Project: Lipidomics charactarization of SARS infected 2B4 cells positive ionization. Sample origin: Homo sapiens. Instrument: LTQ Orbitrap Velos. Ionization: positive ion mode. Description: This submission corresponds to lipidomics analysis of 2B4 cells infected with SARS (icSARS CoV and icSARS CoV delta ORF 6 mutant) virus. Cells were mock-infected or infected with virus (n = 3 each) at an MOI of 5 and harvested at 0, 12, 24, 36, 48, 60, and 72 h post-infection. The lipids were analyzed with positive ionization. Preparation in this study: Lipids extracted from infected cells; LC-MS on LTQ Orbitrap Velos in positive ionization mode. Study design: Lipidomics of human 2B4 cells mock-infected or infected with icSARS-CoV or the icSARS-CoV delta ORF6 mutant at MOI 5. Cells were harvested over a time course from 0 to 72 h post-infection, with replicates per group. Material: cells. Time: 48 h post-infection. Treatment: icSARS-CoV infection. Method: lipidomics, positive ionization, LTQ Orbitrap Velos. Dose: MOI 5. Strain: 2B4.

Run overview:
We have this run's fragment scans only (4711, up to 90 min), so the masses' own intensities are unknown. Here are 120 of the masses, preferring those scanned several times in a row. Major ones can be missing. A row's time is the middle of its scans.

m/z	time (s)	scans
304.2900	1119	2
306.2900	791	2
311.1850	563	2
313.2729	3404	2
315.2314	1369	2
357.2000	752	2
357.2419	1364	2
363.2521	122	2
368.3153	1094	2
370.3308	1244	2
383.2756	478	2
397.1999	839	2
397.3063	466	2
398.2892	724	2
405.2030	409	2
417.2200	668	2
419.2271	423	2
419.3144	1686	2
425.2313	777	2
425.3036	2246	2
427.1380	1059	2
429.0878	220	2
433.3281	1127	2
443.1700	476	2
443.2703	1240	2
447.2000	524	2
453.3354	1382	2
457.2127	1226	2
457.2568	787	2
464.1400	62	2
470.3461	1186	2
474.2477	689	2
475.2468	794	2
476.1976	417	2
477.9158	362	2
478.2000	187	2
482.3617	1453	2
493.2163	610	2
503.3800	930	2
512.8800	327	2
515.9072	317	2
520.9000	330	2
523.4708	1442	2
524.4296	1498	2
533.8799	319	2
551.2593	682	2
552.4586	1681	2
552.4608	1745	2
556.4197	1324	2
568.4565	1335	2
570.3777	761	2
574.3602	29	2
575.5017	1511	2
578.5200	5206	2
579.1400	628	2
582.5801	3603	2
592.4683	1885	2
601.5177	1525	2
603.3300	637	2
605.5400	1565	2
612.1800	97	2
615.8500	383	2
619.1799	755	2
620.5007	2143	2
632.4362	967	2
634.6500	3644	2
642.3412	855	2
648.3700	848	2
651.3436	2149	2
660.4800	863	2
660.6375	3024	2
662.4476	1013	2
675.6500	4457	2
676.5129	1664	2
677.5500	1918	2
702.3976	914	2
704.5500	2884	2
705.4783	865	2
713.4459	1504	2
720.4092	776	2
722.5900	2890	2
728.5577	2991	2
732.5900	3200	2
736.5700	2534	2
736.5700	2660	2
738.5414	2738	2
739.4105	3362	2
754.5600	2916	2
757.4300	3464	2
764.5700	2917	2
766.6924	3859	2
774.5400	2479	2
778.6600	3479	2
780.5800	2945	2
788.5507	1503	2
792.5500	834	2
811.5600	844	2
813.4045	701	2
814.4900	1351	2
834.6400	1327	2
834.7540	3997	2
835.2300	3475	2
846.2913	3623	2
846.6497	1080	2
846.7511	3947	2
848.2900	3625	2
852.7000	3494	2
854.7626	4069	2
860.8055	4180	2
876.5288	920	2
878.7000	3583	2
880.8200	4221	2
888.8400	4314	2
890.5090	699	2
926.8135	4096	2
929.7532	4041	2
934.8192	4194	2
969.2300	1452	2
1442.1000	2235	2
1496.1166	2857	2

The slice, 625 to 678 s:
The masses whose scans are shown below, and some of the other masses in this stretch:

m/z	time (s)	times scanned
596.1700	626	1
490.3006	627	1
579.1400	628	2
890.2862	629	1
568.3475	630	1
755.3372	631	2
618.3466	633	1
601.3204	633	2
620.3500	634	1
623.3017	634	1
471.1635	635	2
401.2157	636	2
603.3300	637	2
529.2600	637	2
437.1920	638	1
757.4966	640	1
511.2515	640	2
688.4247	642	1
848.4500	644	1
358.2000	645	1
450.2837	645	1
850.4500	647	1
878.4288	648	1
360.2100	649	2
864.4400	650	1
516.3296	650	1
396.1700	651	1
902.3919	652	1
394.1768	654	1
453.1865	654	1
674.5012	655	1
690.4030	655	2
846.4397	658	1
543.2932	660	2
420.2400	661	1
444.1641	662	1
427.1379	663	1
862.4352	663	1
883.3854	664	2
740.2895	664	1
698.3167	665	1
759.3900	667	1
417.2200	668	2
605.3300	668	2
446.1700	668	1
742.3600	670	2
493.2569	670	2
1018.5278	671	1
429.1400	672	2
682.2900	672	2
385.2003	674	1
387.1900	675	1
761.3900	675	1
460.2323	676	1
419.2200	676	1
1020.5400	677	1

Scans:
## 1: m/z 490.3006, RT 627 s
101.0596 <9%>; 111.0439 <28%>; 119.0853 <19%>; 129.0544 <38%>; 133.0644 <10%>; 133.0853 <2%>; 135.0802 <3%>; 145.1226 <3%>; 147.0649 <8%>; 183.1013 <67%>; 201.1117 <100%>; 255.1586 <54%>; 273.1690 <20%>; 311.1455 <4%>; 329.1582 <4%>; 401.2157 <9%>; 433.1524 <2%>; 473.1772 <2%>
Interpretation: Fragments: 255.1586 C14H23O4+, 201.1117 C10H17O4+, 183.1013 C10H15O3+. Likely formula C24H40O9 ([M+NH4]+, ion C24H44NO9+). Confidence 0.86.

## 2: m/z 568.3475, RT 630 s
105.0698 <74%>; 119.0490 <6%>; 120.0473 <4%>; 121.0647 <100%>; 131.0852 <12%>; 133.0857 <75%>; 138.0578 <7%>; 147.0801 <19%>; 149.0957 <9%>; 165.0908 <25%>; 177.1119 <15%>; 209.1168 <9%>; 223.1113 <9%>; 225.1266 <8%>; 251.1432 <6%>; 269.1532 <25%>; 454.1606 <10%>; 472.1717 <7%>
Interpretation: Fragments: 165.0908 C10H13O2+, 133.0857 C6H13O3+, 121.0647 C8H9O+, 105.0698 C8H9+. Likely formula C30H46O9 ([M+NH4]+, ion C30H50NO9+). Confidence 0.85.
Candidates for C30H46O9 [M+NH4]+, with the chance of each:
- CC(c1ccccc1)c1ccc(OCCOCCOCCOCCOCCOCCOCCOCCO)cc1 (in silico) (0.10)
- none of these (0.90)

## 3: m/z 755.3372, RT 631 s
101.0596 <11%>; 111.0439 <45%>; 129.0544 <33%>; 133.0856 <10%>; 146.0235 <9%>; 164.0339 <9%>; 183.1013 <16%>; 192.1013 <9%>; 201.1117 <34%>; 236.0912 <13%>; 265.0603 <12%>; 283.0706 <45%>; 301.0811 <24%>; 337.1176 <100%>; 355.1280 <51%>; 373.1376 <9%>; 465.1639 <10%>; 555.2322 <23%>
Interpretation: Low-mass fragments fit 133.0856 C6H13O3+, 129.0544 C6H9O3+, 111.0439 C6H7O2+, 101.0596 C5H9O2+. Formula candidates: C39H51N2O13+ 0.16.

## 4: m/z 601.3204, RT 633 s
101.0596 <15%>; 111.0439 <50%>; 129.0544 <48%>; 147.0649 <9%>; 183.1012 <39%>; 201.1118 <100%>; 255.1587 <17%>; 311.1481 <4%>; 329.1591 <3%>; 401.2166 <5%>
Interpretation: [M+H]+ of C30H48O12; probably (AA-BD)3 cyclic, O=C1CCCCC(=O)OCCCCOC(=O)CCCCC(=O)OCCCCOC(=O)CCCCC(=O)OCCCCO1 or a near isomer. Confidence 0.77. Class: Carboxylic acids and derivatives.
Candidates for C30H48O12 [M+H]+, with the chance of each:
- (AA-BD)3 cyclic, O=C1CCCCC(=O)OCCCCOC(=O)CCCCC(=O)OCCCCOC(=O)CCCCC(=O)OCCCCO1 (0.40)
- none of these (0.60)

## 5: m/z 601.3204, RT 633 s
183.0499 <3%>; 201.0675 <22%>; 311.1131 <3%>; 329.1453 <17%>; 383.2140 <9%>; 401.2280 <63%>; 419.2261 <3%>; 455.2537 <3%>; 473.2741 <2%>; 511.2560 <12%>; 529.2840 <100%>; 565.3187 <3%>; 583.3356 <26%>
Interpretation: Composition C30H49O12+; not identified further. This scan alone may not settle the call.

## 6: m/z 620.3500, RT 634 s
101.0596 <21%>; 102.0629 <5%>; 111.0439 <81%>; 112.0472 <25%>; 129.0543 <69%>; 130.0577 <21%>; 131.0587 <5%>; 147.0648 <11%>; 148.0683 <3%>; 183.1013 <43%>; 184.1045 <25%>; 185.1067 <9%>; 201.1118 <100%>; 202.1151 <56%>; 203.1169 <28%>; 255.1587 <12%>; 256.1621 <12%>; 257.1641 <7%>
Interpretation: Low-mass fragments fit 129.0543 C6H9O3+, 111.0439 C6H7O2+, 101.0596 C5H9O2+.

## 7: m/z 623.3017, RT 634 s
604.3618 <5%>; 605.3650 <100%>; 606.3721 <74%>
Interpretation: Comes out with scan 4, and together they fit one molecule, C30H48O12, as [M+H]+ there and [M+Na]+ here. The ion is then C30H48NaO12+.

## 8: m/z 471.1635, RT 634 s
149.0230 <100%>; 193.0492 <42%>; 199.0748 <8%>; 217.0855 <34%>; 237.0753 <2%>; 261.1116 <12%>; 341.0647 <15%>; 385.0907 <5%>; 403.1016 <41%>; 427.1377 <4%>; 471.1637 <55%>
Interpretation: Best ion formula, uncertain: C25H27O9+. This ion alone may not settle the call. Confidence 0.77.

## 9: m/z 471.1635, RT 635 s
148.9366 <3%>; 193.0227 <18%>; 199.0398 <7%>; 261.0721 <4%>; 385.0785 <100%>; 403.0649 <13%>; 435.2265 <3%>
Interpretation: Best ion formula, uncertain: C25H27O9+. This ion alone may not settle the call. Much of the strong signal is not assigned to this ion.

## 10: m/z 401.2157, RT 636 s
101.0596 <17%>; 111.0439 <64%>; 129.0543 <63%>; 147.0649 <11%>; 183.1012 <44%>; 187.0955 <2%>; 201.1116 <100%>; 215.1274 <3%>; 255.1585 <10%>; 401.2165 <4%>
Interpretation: Fragment formulas: 201.1116 C10H17O4+, 183.1012 C10H15O3+, 129.0543 C6H9O3+, 111.0439 C6H7O2+. Composition C20H33O8+; not identified further. Confidence 1.00.

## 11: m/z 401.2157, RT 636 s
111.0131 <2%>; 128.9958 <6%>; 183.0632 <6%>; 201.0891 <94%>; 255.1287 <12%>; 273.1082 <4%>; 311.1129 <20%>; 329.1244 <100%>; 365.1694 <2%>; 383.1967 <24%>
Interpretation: Composition C20H33O8+; not identified further. This scan alone may not settle the call.

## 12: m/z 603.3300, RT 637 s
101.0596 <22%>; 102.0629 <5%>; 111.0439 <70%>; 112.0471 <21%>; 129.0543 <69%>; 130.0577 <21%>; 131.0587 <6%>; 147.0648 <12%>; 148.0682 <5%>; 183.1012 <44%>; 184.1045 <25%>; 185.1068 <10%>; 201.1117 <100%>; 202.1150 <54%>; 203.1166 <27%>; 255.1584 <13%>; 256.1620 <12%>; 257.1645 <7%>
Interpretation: Low-mass fragments fit 129.0543 C6H9O3+, 111.0439 C6H7O2+, 101.0596 C5H9O2+.

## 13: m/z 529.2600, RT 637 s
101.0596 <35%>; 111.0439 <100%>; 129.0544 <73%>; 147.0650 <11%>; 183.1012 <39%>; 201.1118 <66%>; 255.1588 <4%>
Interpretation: Formula candidates: C24H42NaO11+ 0.61. If right, neutral C24H42O11, [M+Na]+. Assuming C24H42NaO11+: peaks explained: 129.0544 C6H9O3+, 111.0439 C6H7O2+.

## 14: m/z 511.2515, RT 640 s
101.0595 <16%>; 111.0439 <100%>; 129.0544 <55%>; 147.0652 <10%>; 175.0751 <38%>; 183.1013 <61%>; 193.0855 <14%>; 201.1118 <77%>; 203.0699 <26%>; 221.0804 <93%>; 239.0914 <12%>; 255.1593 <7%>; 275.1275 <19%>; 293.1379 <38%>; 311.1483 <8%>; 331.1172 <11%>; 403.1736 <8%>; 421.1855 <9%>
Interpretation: Low-mass fragments fit 147.0652 C6H11O4+, 129.0544 C6H9O3+, 111.0439 C6H7O2+, 101.0595 C5H9O2+. Formula candidates: C26H39O10+ 0.73.

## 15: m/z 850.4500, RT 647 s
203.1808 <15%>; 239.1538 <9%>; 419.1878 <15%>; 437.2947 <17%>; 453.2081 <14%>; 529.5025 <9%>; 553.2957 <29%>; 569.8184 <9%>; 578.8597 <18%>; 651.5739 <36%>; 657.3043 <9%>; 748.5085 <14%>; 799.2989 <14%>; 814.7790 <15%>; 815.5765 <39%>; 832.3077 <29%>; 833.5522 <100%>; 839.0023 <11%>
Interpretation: Best ion formula, uncertain: C42H69NNaO15+. This scan alone may not settle the call. Much of the strong signal is not assigned to this ion.

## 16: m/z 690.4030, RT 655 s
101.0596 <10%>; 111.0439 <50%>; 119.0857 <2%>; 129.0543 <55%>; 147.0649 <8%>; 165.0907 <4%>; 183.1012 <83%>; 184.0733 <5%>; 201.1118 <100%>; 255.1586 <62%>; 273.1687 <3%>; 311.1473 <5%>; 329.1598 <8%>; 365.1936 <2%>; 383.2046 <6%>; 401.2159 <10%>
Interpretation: Low-mass fragments fit 129.0543 C6H9O3+, 111.0439 C6H7O2+, 101.0596 C5H9O2+. Formula candidates: C34H60NO13+ 0.42.

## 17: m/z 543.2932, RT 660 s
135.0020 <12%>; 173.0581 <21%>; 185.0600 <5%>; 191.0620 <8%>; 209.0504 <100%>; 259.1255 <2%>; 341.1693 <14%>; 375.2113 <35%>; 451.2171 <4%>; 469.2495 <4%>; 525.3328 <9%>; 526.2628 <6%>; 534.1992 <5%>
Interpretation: Best ion formula, uncertain: C31H43O8+. This scan alone may not settle the call. Much of the strong signal is not assigned to this ion.

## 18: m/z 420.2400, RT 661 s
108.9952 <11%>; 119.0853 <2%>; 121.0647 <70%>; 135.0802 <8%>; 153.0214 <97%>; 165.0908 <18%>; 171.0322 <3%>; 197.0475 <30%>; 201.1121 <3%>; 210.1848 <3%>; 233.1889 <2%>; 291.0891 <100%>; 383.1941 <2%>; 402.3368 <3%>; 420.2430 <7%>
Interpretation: Fragments: 291.0891 C12H19O6S+, 197.0475 C6H13O5S+, 153.0214 C4H9O4S+, 121.0647 C8H9O+. [M+NH4]+ of C20H34O6S; a weak lead is entsufon, CC(C)(C)CC(C)(C)c1ccc(OCCOCCOCCS(=O)(=O)O)cc1 or something close to it. Confidence 0.53.
Candidates for C20H34O6S [M+NH4]+, with the chance of each:
- entsufon, CC(C)(C)CC(C)(C)c1ccc(OCCOCCOCCS(=O)(=O)O)cc1 (0.48)
- none of these (0.52)

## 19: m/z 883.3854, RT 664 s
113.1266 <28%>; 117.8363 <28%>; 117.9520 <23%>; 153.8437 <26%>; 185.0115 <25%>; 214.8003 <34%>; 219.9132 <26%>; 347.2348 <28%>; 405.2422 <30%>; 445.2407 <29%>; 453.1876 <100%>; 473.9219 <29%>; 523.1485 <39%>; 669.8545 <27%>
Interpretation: Best ion formula, uncertain: C48H49F2N10O5+. This scan alone may not settle the call. Confidence 0.64.

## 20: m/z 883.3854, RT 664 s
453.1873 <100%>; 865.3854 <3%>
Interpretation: Best ion formula, uncertain: C48H60NaO14+. Confidence 0.52.

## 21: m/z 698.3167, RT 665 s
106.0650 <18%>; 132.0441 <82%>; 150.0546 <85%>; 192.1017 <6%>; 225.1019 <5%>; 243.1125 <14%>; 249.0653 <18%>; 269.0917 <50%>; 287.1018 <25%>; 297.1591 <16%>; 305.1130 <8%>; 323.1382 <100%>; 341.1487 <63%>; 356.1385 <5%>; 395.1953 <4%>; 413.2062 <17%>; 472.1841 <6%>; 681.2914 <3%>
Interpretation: Low-mass fragments fit 106.0650 C7H8N+.

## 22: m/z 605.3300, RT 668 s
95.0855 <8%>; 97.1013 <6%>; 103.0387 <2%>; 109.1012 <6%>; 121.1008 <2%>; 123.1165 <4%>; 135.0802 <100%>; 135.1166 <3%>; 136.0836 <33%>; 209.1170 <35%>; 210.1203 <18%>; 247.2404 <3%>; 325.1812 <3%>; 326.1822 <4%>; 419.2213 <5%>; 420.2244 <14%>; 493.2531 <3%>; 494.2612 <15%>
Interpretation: Low-mass fragments fit 135.0802 C9H11O+, 109.1012 C8H13+, 97.1013 C7H13+, 95.0855 C7H11+.

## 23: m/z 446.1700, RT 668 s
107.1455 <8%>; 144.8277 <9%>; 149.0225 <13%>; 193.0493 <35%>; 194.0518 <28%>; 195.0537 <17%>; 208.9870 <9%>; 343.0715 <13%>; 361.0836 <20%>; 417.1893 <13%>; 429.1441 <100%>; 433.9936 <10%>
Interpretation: Mass differences fit NH3 to 429.1441. Formula candidates: C22H25FN3O6+ 0.37.

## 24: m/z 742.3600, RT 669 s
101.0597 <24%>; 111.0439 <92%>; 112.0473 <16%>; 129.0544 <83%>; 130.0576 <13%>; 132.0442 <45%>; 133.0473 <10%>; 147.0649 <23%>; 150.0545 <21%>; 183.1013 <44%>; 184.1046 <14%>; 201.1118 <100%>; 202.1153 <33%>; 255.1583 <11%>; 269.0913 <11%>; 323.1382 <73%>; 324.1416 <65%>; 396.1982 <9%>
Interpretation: Low-mass fragments fit 129.0544 C6H9O3+, 111.0439 C6H7O2+, 101.0597 C5H9O2+.

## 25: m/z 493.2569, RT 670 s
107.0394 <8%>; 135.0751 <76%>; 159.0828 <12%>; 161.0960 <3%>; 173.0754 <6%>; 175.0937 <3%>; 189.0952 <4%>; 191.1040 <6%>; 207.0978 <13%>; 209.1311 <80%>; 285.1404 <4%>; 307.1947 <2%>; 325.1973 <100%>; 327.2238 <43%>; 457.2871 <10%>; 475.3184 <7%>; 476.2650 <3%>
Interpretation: Composition C30H37O6+; not identified further. This scan alone may not settle the call.

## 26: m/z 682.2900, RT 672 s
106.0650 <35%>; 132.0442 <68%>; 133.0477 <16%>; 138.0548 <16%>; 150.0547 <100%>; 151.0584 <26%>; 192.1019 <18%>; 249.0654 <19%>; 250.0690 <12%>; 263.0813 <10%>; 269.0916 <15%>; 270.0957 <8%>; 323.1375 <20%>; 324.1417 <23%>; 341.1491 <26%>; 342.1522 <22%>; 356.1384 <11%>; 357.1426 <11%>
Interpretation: Low-mass fragments fit 138.0548 C7H8NO2+, 106.0650 C7H8N+.

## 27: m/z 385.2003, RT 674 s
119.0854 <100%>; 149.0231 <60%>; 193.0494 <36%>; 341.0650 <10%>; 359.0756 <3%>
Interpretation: Assigned ions: 193.0494 C10H9O4+, 149.0231 C8H5O3+, 119.0854 C9H11+. Best ion formula, uncertain: C23H29O5+. Confidence 0.68.

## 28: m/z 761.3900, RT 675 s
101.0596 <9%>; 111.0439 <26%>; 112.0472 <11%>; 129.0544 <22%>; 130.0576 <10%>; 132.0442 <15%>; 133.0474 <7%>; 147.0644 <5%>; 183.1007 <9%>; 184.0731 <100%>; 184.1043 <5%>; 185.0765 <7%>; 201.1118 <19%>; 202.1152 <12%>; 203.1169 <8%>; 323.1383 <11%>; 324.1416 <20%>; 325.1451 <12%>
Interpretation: Low-mass fragments fit 129.0544 C6H9O3+, 111.0439 C6H7O2+, 101.0596 C5H9O2+.

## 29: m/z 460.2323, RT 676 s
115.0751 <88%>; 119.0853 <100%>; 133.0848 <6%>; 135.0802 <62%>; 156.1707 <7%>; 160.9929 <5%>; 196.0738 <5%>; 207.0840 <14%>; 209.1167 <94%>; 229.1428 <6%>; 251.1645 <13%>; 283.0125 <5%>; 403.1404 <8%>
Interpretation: Low-mass fragments fit 135.0802 C9H11O+, 119.0853 C9H11+, 115.0751 C6H11O2+.

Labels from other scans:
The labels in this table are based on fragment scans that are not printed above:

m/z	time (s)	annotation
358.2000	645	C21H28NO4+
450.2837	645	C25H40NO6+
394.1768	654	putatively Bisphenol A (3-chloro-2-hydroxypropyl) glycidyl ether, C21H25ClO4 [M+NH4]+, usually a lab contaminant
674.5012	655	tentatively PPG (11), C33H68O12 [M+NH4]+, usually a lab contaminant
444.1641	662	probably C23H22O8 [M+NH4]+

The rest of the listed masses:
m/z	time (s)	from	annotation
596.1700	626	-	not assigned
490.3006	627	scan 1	probably C24H40O9 [M+NH4]+
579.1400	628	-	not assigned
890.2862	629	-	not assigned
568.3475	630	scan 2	probably C30H46O9 [M+NH4]+
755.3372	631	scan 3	not assigned
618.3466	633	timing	probably [M+NH4]+ of the molecule that gives 601.3204 (likely (AA-BD)3 cyclic or an isomer), usually a lab contaminant
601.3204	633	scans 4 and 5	likely (AA-BD)3 cyclic or an isomer, C30H48O12 [M+H]+, usually a lab contaminant
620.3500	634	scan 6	not assigned
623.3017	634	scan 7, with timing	probably [M+Na]+ of the molecule that gives 601.3204 (likely (AA-BD)3 cyclic or an isomer), usually a lab contaminant
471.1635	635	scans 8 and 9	tentatively C25H27O9+
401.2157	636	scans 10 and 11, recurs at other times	C20H33O8+ (perhaps background, or a peak's tail)
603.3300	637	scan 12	not assigned
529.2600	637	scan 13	not assigned
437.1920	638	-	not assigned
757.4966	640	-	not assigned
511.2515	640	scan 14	not assigned
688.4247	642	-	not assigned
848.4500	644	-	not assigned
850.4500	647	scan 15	tentatively C42H69NNaO15+ (the spectrum may be mixed)
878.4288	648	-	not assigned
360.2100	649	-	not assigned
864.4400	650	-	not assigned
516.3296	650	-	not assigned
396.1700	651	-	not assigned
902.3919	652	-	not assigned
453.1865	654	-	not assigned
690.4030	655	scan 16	not assigned
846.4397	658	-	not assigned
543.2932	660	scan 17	tentatively C31H43O8+ (the spectrum may be mixed)
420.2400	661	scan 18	tentatively entsufon or an isomer, C20H34O6S [M+NH4]+, usually a lab contaminant
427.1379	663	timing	probably [M+H]+ of the molecule that gives 444.1641 (C23H22O8)
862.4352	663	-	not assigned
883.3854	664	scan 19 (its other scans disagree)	tentatively C48H49F2N10O5+
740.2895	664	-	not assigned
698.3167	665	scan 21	not assigned
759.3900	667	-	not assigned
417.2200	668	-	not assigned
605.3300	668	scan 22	not assigned
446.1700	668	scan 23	not assigned
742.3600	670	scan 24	not assigned
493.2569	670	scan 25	probably C30H37O6+
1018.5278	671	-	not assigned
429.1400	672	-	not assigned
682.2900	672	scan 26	not assigned
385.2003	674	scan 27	tentatively C23H29O5+
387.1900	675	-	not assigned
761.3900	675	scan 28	not assigned
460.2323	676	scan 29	not assigned
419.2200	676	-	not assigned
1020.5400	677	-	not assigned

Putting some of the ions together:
- At 633 s, 3 masses probably come from one molecule, likely (AA-BD)3 cyclic or an isomer (C30H48O12), usually a lab contaminant: 601.3204 [M+H]+, 623.3017 [M+Na]+ and 618.3466 [M+NH4]+.
- At 662 s, 2 masses probably come from one molecule, C23H22O8: 444.1641 [M+NH4]+ and 427.1379 [M+H]+.